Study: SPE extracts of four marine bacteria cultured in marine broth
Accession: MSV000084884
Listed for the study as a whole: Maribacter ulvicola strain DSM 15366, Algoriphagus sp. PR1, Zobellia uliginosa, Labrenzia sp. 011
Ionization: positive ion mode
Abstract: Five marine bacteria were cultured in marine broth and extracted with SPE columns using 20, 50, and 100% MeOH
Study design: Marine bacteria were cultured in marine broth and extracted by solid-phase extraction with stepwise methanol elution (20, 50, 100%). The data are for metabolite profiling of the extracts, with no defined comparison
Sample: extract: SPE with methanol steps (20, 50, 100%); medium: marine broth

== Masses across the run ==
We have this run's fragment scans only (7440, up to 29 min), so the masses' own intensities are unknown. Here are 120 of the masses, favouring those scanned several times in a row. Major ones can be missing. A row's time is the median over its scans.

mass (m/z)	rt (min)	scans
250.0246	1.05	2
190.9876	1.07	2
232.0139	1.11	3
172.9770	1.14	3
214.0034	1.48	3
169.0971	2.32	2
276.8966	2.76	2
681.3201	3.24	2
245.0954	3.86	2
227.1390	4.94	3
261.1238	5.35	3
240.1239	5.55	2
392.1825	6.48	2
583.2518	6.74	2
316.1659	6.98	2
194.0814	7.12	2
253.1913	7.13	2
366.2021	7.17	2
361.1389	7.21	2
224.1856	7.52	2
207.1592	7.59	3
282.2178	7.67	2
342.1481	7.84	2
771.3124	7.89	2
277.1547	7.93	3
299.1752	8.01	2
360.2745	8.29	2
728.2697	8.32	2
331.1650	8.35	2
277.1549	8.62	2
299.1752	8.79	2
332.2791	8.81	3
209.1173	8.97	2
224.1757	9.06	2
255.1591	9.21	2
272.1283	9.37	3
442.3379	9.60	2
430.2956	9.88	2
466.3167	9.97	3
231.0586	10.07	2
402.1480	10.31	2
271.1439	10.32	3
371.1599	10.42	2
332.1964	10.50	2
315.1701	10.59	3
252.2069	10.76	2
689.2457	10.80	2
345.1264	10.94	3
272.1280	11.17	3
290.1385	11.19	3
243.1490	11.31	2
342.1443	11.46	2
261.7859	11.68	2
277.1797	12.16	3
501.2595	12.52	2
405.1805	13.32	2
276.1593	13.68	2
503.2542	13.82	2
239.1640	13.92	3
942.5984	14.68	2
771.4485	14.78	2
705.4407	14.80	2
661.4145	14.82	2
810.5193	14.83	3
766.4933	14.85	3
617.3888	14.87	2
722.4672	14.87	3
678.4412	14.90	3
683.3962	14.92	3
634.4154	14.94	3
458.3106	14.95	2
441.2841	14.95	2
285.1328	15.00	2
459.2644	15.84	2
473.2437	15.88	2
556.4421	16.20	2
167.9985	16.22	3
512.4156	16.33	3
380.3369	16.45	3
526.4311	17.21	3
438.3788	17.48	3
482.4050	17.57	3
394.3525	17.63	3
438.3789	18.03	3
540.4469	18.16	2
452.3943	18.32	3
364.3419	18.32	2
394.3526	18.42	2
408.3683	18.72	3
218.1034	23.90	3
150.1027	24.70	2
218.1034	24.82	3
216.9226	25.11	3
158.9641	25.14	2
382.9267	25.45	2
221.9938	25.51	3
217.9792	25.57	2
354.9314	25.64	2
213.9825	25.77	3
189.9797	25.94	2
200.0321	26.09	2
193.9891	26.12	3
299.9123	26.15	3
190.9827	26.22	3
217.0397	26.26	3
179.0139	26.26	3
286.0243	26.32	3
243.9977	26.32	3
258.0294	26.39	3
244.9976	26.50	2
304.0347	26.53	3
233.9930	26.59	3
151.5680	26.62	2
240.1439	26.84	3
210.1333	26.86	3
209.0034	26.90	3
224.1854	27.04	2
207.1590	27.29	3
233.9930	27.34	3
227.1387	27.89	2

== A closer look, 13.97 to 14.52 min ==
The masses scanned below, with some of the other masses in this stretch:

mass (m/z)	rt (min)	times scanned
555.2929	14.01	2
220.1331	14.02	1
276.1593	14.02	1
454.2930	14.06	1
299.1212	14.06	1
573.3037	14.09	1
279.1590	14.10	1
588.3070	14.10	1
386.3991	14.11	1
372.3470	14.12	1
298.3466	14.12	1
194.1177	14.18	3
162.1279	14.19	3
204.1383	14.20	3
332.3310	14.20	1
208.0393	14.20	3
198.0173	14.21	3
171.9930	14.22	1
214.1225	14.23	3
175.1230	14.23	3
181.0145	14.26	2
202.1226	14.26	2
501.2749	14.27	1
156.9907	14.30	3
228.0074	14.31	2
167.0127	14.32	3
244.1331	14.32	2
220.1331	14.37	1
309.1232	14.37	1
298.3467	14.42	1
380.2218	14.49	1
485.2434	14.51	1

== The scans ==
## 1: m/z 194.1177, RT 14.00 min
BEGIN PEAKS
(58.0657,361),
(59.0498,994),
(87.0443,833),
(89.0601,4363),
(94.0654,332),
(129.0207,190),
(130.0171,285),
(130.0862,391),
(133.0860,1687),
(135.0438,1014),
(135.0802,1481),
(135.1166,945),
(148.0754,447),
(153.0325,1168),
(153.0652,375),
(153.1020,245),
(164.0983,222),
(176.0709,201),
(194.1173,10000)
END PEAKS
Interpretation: The ion is C11H16NO2+. Estimated probability 0.92.
Peak assignments: m/z 194.1173 precursor; m/z 148.0754 C9H10NO+ loss of C2H6O; m/z 135.1166 C10H15+ loss of CHNO2; m/z 135.0802 C9H11O+ loss of C2H5NO; m/z 135.0438 C8H7O2+ loss of C3H9N; m/z 130.0862 C6H12NO2+ loss of C5H4; m/z 94.0654 C6H8N+; m/z 87.0443 C4H7O2+; m/z 59.0498 C3H7O+; m/z 58.0657 C3H8N+

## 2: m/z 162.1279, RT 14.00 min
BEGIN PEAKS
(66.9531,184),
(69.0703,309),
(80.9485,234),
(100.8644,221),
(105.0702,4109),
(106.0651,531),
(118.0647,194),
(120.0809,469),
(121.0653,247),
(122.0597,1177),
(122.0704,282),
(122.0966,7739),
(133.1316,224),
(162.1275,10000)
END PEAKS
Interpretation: The ion is C11H16N+. Estimated probability 0.99.
Peak assignments: m/z 162.1275 precursor; m/z 122.0966 C8H12N+ loss of C3H4; m/z 120.0809 C8H10N+ loss of C3H6; m/z 106.0651 C7H8N+ loss of C4H8; m/z 105.0702 C8H9+ loss of C3H7N

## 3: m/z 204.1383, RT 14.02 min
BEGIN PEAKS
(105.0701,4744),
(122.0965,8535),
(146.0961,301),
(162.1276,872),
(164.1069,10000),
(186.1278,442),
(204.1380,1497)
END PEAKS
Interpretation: The ion is C13H18NO+. Estimated probability 1.00. Likely class: Benzene and substituted derivatives.
Peak assignments: m/z 204.1380 precursor; m/z 186.1278 C13H16N+ loss of H2O; m/z 164.1069 C10H14NO+ loss of C3H4; m/z 162.1276 C11H16N+ loss of C2H2O; m/z 122.0965 C8H12N+ loss of C5H6O; m/z 105.0701 C8H9+ loss of C5H9NO

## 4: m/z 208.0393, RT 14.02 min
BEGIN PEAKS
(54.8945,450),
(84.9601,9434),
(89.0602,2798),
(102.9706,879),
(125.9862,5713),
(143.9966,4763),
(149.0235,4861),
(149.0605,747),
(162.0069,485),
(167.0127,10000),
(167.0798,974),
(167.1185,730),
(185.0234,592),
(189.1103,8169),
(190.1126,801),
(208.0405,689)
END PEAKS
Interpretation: Reads as calcium adduct ion (CaC7H10N3O2+). Estimated probability 0.59.

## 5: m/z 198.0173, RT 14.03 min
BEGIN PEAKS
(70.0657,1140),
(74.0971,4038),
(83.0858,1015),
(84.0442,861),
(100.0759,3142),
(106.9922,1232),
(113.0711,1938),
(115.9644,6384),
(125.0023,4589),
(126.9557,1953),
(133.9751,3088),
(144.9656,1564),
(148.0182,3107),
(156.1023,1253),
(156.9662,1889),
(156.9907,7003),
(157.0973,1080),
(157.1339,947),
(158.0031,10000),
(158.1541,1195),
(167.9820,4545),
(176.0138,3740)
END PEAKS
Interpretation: Fragments with one fitting formula: 84.0442 C4H6NO+.

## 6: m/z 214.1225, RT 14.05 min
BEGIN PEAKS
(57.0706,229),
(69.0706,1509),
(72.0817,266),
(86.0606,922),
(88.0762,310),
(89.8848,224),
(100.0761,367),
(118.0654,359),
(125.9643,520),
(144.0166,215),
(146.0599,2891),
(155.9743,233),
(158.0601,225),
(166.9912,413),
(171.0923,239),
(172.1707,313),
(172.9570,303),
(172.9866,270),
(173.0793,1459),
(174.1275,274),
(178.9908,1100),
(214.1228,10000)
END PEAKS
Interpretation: C14H16NO+; most likely C14H15NO as [M+H]+. No structure assigned. Estimated probability 0.85.
Peak assignments: m/z 214.1228 precursor; m/z 158.0601 C10H8NO+ loss of C4H8; m/z 146.0599 C9H8NO+ loss of C5H8; m/z 118.0654 C8H8N+ loss of C6H8O; m/z 100.0761 C5H10NO+; m/z 88.0762 C4H10NO+; m/z 86.0606 C4H8NO+; m/z 72.0817 C4H10N+; m/z 69.0706 C5H9+; m/z 57.0706 C4H9+
Chance of each structure for C14H15NO [M+H]+: 6-(3-methylbut-2-enyl)-1H-indole-3-carbaldehyde, CC(C)=CCc1ccc2c(C=O)c[nH]c2c1 (0.07); 1-(3-methylbut-2-enyl)indole-3-carbaldehyde, CC(C)=CCn1cc(C=O)c2ccccc21 (0.05); 2-(2-methyl-3-en-2-yl)-1H-indole-3-carbaldehyde, C=CC(C)(C)c1[nH]c2ccccc2c1C=O (0.04); none of these (0.84)

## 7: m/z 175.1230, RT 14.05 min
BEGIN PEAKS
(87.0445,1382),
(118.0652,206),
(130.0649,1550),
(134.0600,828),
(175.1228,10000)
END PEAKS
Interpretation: The ion is C11H15N2+.

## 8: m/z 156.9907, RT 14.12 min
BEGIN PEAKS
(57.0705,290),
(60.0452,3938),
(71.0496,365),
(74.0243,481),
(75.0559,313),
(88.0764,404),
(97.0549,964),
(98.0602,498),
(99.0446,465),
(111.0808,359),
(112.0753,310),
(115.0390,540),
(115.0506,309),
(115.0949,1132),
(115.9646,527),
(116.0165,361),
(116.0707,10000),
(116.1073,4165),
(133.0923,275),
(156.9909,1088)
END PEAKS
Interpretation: No confident match or formula.

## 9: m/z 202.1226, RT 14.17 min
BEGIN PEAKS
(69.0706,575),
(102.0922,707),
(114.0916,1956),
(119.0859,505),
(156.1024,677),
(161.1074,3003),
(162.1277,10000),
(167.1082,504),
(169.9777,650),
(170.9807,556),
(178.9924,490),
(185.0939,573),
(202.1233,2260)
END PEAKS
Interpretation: Ion formula probably C13H16NO+. Estimated probability 0.68.
Peak assignments: m/z 202.1233 precursor; m/z 119.0859 C9H11+ loss of C4H5NO; m/z 114.0916 C6H12NO+ loss of C7H4; m/z 102.0922 C5H12NO+; m/z 69.0706 C5H9+

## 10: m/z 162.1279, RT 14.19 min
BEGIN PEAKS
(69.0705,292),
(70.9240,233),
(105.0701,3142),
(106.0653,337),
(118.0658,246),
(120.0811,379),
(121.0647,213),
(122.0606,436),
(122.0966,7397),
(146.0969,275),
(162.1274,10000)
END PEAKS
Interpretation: The ion is C11H16N+. Estimated probability 0.99.
Peak assignments: m/z 162.1274 precursor; m/z 122.0966 C8H12N+ loss of C3H4; m/z 120.0811 C8H10N+ loss of C3H6; m/z 106.0653 C7H8N+ loss of C4H8; m/z 105.0701 C8H9+ loss of C3H7N

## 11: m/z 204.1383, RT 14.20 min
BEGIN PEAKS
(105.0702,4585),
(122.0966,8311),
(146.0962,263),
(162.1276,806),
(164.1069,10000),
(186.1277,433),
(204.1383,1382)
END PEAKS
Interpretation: The ion is C13H18NO+. Estimated probability 1.00. Likely class: Benzene and substituted derivatives.
Peak assignments: m/z 204.1383 precursor; m/z 186.1277 C13H16N+ loss of H2O; m/z 164.1069 C10H14NO+ loss of C3H4; m/z 162.1276 C11H16N+ loss of C2H2O; m/z 122.0966 C8H12N+ loss of C5H6O; m/z 105.0702 C8H9+ loss of C5H9NO

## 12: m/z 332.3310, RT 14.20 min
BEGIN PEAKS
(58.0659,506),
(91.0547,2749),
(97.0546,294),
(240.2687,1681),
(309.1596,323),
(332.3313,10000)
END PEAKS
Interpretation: Benzyl-dimethyl-tetradecylammonium, CCCCCCCCCCCCCC[N+](C)(C)Cc1ccccc1 or a close isomer (C23H42N, [M]+). Estimated probability 0.95.
Peak assignments: m/z 332.3313 precursor; m/z 240.2687 C16H34N+ loss of C7H8; m/z 91.0547 C7H7+; m/z 58.0659 C3H8N+

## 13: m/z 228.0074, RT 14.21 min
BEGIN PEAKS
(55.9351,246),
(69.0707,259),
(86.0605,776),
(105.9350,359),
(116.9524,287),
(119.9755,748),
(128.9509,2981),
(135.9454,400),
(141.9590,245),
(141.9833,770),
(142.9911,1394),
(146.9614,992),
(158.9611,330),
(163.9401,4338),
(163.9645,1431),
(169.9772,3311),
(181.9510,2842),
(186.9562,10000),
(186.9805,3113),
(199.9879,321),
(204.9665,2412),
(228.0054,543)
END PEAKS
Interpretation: Likely inorganic or metal-containing ion. Estimated probability 0.80.

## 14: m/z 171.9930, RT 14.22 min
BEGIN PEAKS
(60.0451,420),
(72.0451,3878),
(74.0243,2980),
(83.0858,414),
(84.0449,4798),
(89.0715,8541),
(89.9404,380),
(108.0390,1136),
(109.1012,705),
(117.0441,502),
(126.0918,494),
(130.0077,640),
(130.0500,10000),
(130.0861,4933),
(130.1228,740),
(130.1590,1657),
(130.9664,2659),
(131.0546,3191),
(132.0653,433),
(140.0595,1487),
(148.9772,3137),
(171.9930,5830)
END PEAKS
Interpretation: Fragments with one fitting formula: 74.0243 C2H4NO2+.

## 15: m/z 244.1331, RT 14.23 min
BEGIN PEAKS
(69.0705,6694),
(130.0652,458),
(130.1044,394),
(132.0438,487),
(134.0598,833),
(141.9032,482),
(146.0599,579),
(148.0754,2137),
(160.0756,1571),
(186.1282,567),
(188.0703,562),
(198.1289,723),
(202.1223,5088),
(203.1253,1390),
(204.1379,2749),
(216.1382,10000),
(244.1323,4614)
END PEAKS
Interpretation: The ion is C15H18NO2+. Estimated probability 1.00.
Peak assignments: m/z 244.1323 precursor; m/z 216.1382 C14H18NO+ loss of CO; m/z 202.1223 C13H16NO+ loss of C2H2O; m/z 188.0703 C11H10NO2+ loss of C4H8; m/z 186.1282 C13H16N+ loss of C2H2O2; m/z 160.0756 C10H10NO+ loss of C5H8O; m/z 148.0754 C9H10NO+ loss of C6H8O; m/z 146.0599 C9H8NO+ loss of C6H10O; m/z 134.0598 C8H8NO+; m/z 132.0438 C8H6NO+; m/z 130.0652 C9H8N+; m/z 69.0705 C5H9+

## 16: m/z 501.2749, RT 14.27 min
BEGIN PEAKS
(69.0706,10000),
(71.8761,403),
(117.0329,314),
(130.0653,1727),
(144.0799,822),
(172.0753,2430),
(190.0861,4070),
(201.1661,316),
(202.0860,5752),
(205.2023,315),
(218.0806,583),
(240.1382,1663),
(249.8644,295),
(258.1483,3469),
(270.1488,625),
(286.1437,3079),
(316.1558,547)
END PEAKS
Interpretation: Fragments with one fitting formula: 144.0799 C10H10N+, 130.0653 C9H8N+, 69.0706 C5H9+. Commonly read as 130.0653 (indole methylene), though other structures fit. Formula candidates: C31H37N2O4+, score 0.39.

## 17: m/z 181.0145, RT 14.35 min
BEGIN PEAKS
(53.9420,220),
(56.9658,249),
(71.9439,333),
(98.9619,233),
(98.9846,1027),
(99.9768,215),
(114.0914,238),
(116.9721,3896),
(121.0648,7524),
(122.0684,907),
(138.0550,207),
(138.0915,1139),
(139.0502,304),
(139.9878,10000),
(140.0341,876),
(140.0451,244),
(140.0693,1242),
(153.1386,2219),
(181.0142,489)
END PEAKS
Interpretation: Unassigned.

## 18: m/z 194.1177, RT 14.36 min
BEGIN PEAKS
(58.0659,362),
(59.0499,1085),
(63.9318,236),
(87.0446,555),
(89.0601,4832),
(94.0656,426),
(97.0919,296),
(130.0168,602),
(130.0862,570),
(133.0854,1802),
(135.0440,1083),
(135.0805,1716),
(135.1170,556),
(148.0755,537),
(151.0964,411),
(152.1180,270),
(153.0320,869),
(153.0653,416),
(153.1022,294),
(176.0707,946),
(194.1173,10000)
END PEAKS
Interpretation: C11H16NO2+; most likely C11H15NO2 as [M+H]+. No structure assigned. Estimated probability 0.72.
Peak assignments: m/z 194.1173 precursor; m/z 148.0755 C9H10NO+ loss of C2H6O; m/z 135.1170 C10H15+ loss of CHNO2; m/z 135.0805 C9H11O+ loss of C2H5NO; m/z 135.0440 C8H7O2+ loss of C3H9N; m/z 130.0862 C6H12NO2+ loss of C5H4; m/z 94.0656 C6H8N+; m/z 87.0446 C4H7O2+; m/z 59.0499 C3H7O+; m/z 58.0659 C3H8N+

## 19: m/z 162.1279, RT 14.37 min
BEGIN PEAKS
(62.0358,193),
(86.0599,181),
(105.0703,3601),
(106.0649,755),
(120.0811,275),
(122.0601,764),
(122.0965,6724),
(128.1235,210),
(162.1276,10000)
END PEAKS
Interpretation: The ion is C11H16N+. Estimated probability 0.99.
Peak assignments: m/z 162.1276 precursor; m/z 122.0965 C8H12N+ loss of C3H4; m/z 120.0811 C8H10N+ loss of C3H6; m/z 106.0649 C7H8N+ loss of C4H8; m/z 105.0703 C8H9+ loss of C3H7N

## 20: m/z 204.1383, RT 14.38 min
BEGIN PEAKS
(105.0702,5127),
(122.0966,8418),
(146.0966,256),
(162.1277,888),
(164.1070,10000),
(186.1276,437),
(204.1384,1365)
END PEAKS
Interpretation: The ion is C13H18NO+. Estimated probability 1.00. Likely class: Benzene and substituted derivatives.
Peak assignments: m/z 204.1384 precursor; m/z 186.1276 C13H16N+ loss of H2O; m/z 164.1070 C10H14NO+ loss of C3H4; m/z 162.1277 C11H16N+ loss of C2H2O; m/z 122.0966 C8H12N+ loss of C5H6O; m/z 105.0702 C8H9+ loss of C5H9NO

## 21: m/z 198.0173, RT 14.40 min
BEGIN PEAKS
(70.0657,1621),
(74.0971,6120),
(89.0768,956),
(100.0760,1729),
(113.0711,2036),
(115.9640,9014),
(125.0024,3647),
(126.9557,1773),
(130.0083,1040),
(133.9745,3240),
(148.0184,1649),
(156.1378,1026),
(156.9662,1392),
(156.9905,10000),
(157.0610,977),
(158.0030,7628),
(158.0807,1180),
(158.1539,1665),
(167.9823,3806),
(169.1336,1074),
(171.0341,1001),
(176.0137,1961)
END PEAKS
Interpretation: No annotation.

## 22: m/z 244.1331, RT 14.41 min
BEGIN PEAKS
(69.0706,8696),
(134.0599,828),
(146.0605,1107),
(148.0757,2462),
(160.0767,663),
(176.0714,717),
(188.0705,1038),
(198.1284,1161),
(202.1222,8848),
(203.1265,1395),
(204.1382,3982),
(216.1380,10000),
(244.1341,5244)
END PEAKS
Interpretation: The ion is C15H18NO2+. Estimated probability 1.00.
Peak assignments: m/z 244.1341 precursor; m/z 216.1380 C14H18NO+ loss of CO; m/z 202.1222 C13H16NO+ loss of C2H2O; m/z 198.1284 C14H16N+ loss of CH2O2; m/z 188.0705 C11H10NO2+ loss of C4H8; m/z 176.0714 C10H10NO2+ loss of C5H8; m/z 148.0757 C9H10NO+ loss of C6H8O; m/z 146.0605 C9H8NO+ loss of C6H10O; m/z 134.0599 C8H8NO+; m/z 69.0706 C5H9+

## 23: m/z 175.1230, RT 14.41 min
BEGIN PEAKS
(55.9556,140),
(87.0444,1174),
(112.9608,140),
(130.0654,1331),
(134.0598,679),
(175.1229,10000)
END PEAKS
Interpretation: The ion is C11H15N2+.

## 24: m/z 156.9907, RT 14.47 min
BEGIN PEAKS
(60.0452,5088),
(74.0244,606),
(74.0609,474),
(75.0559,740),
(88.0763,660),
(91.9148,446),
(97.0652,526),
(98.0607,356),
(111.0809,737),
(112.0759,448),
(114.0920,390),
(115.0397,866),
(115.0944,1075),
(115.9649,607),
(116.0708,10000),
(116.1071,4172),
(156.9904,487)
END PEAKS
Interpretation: No confident match or formula.

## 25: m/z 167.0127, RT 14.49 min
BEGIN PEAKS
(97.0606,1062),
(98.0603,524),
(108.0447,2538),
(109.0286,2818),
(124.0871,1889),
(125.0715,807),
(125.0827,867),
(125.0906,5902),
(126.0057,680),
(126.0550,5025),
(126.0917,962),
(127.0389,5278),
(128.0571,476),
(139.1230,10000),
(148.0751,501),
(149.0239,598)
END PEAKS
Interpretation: Not annotated.

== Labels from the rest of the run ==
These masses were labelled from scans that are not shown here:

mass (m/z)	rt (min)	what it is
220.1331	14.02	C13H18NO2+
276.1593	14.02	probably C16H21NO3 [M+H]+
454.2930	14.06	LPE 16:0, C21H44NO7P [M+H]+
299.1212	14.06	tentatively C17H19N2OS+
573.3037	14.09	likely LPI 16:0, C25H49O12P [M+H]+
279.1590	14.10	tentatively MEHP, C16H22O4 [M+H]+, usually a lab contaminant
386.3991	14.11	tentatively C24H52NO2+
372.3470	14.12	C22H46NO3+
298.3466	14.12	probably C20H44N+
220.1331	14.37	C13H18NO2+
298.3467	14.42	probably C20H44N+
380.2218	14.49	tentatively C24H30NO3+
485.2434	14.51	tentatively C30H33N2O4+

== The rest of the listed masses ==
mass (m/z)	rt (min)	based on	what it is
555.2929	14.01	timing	probably [M+H-H2O]+ of the molecule that gives 573.3037 (likely LPI 16:0)
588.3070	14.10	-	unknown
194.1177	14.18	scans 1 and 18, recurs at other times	probably C11H15NO2 [M+H]+ (perhaps background, or a peak's tail)
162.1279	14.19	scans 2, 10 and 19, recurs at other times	C11H16N+ (perhaps background, or a peak's tail)
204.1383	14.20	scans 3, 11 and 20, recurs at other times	C13H18NO+ (perhaps background, or a peak's tail)
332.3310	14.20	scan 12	Benzyl-dimethyl-tetradecylammonium or an isomer, C23H42N [M]+, usually a lab contaminant
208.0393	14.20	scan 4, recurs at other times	probably a calcium adduct ion (perhaps background, or a peak's tail)
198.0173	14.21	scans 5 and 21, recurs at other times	unknown (perhaps background, or a peak's tail)
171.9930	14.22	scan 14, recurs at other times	unknown (perhaps background, or a peak's tail)
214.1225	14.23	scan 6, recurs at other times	probably C14H15NO [M+H]+ (perhaps background, or a peak's tail)
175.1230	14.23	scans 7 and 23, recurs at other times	probably C11H15N2+ (perhaps background, or a peak's tail)
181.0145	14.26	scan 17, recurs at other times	unknown (perhaps background, or a peak's tail)
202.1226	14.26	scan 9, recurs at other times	tentatively C13H16NO+ (perhaps background, or a peak's tail)
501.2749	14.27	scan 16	unknown
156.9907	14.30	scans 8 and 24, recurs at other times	unknown (perhaps background, or a peak's tail)
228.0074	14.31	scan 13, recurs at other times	probably an inorganic or metal-containing ion (perhaps background, or a peak's tail)
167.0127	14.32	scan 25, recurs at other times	unknown (perhaps background, or a peak's tail)
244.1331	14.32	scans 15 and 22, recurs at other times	C15H18NO2+ (perhaps background, or a peak's tail)
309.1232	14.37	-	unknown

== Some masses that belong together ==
- At 14.09 min, 2 masses probably come from one molecule, likely LPI 16:0 (C25H49O12P): 573.3037 [M+H]+ and 555.2929 [M+H-H2O]+.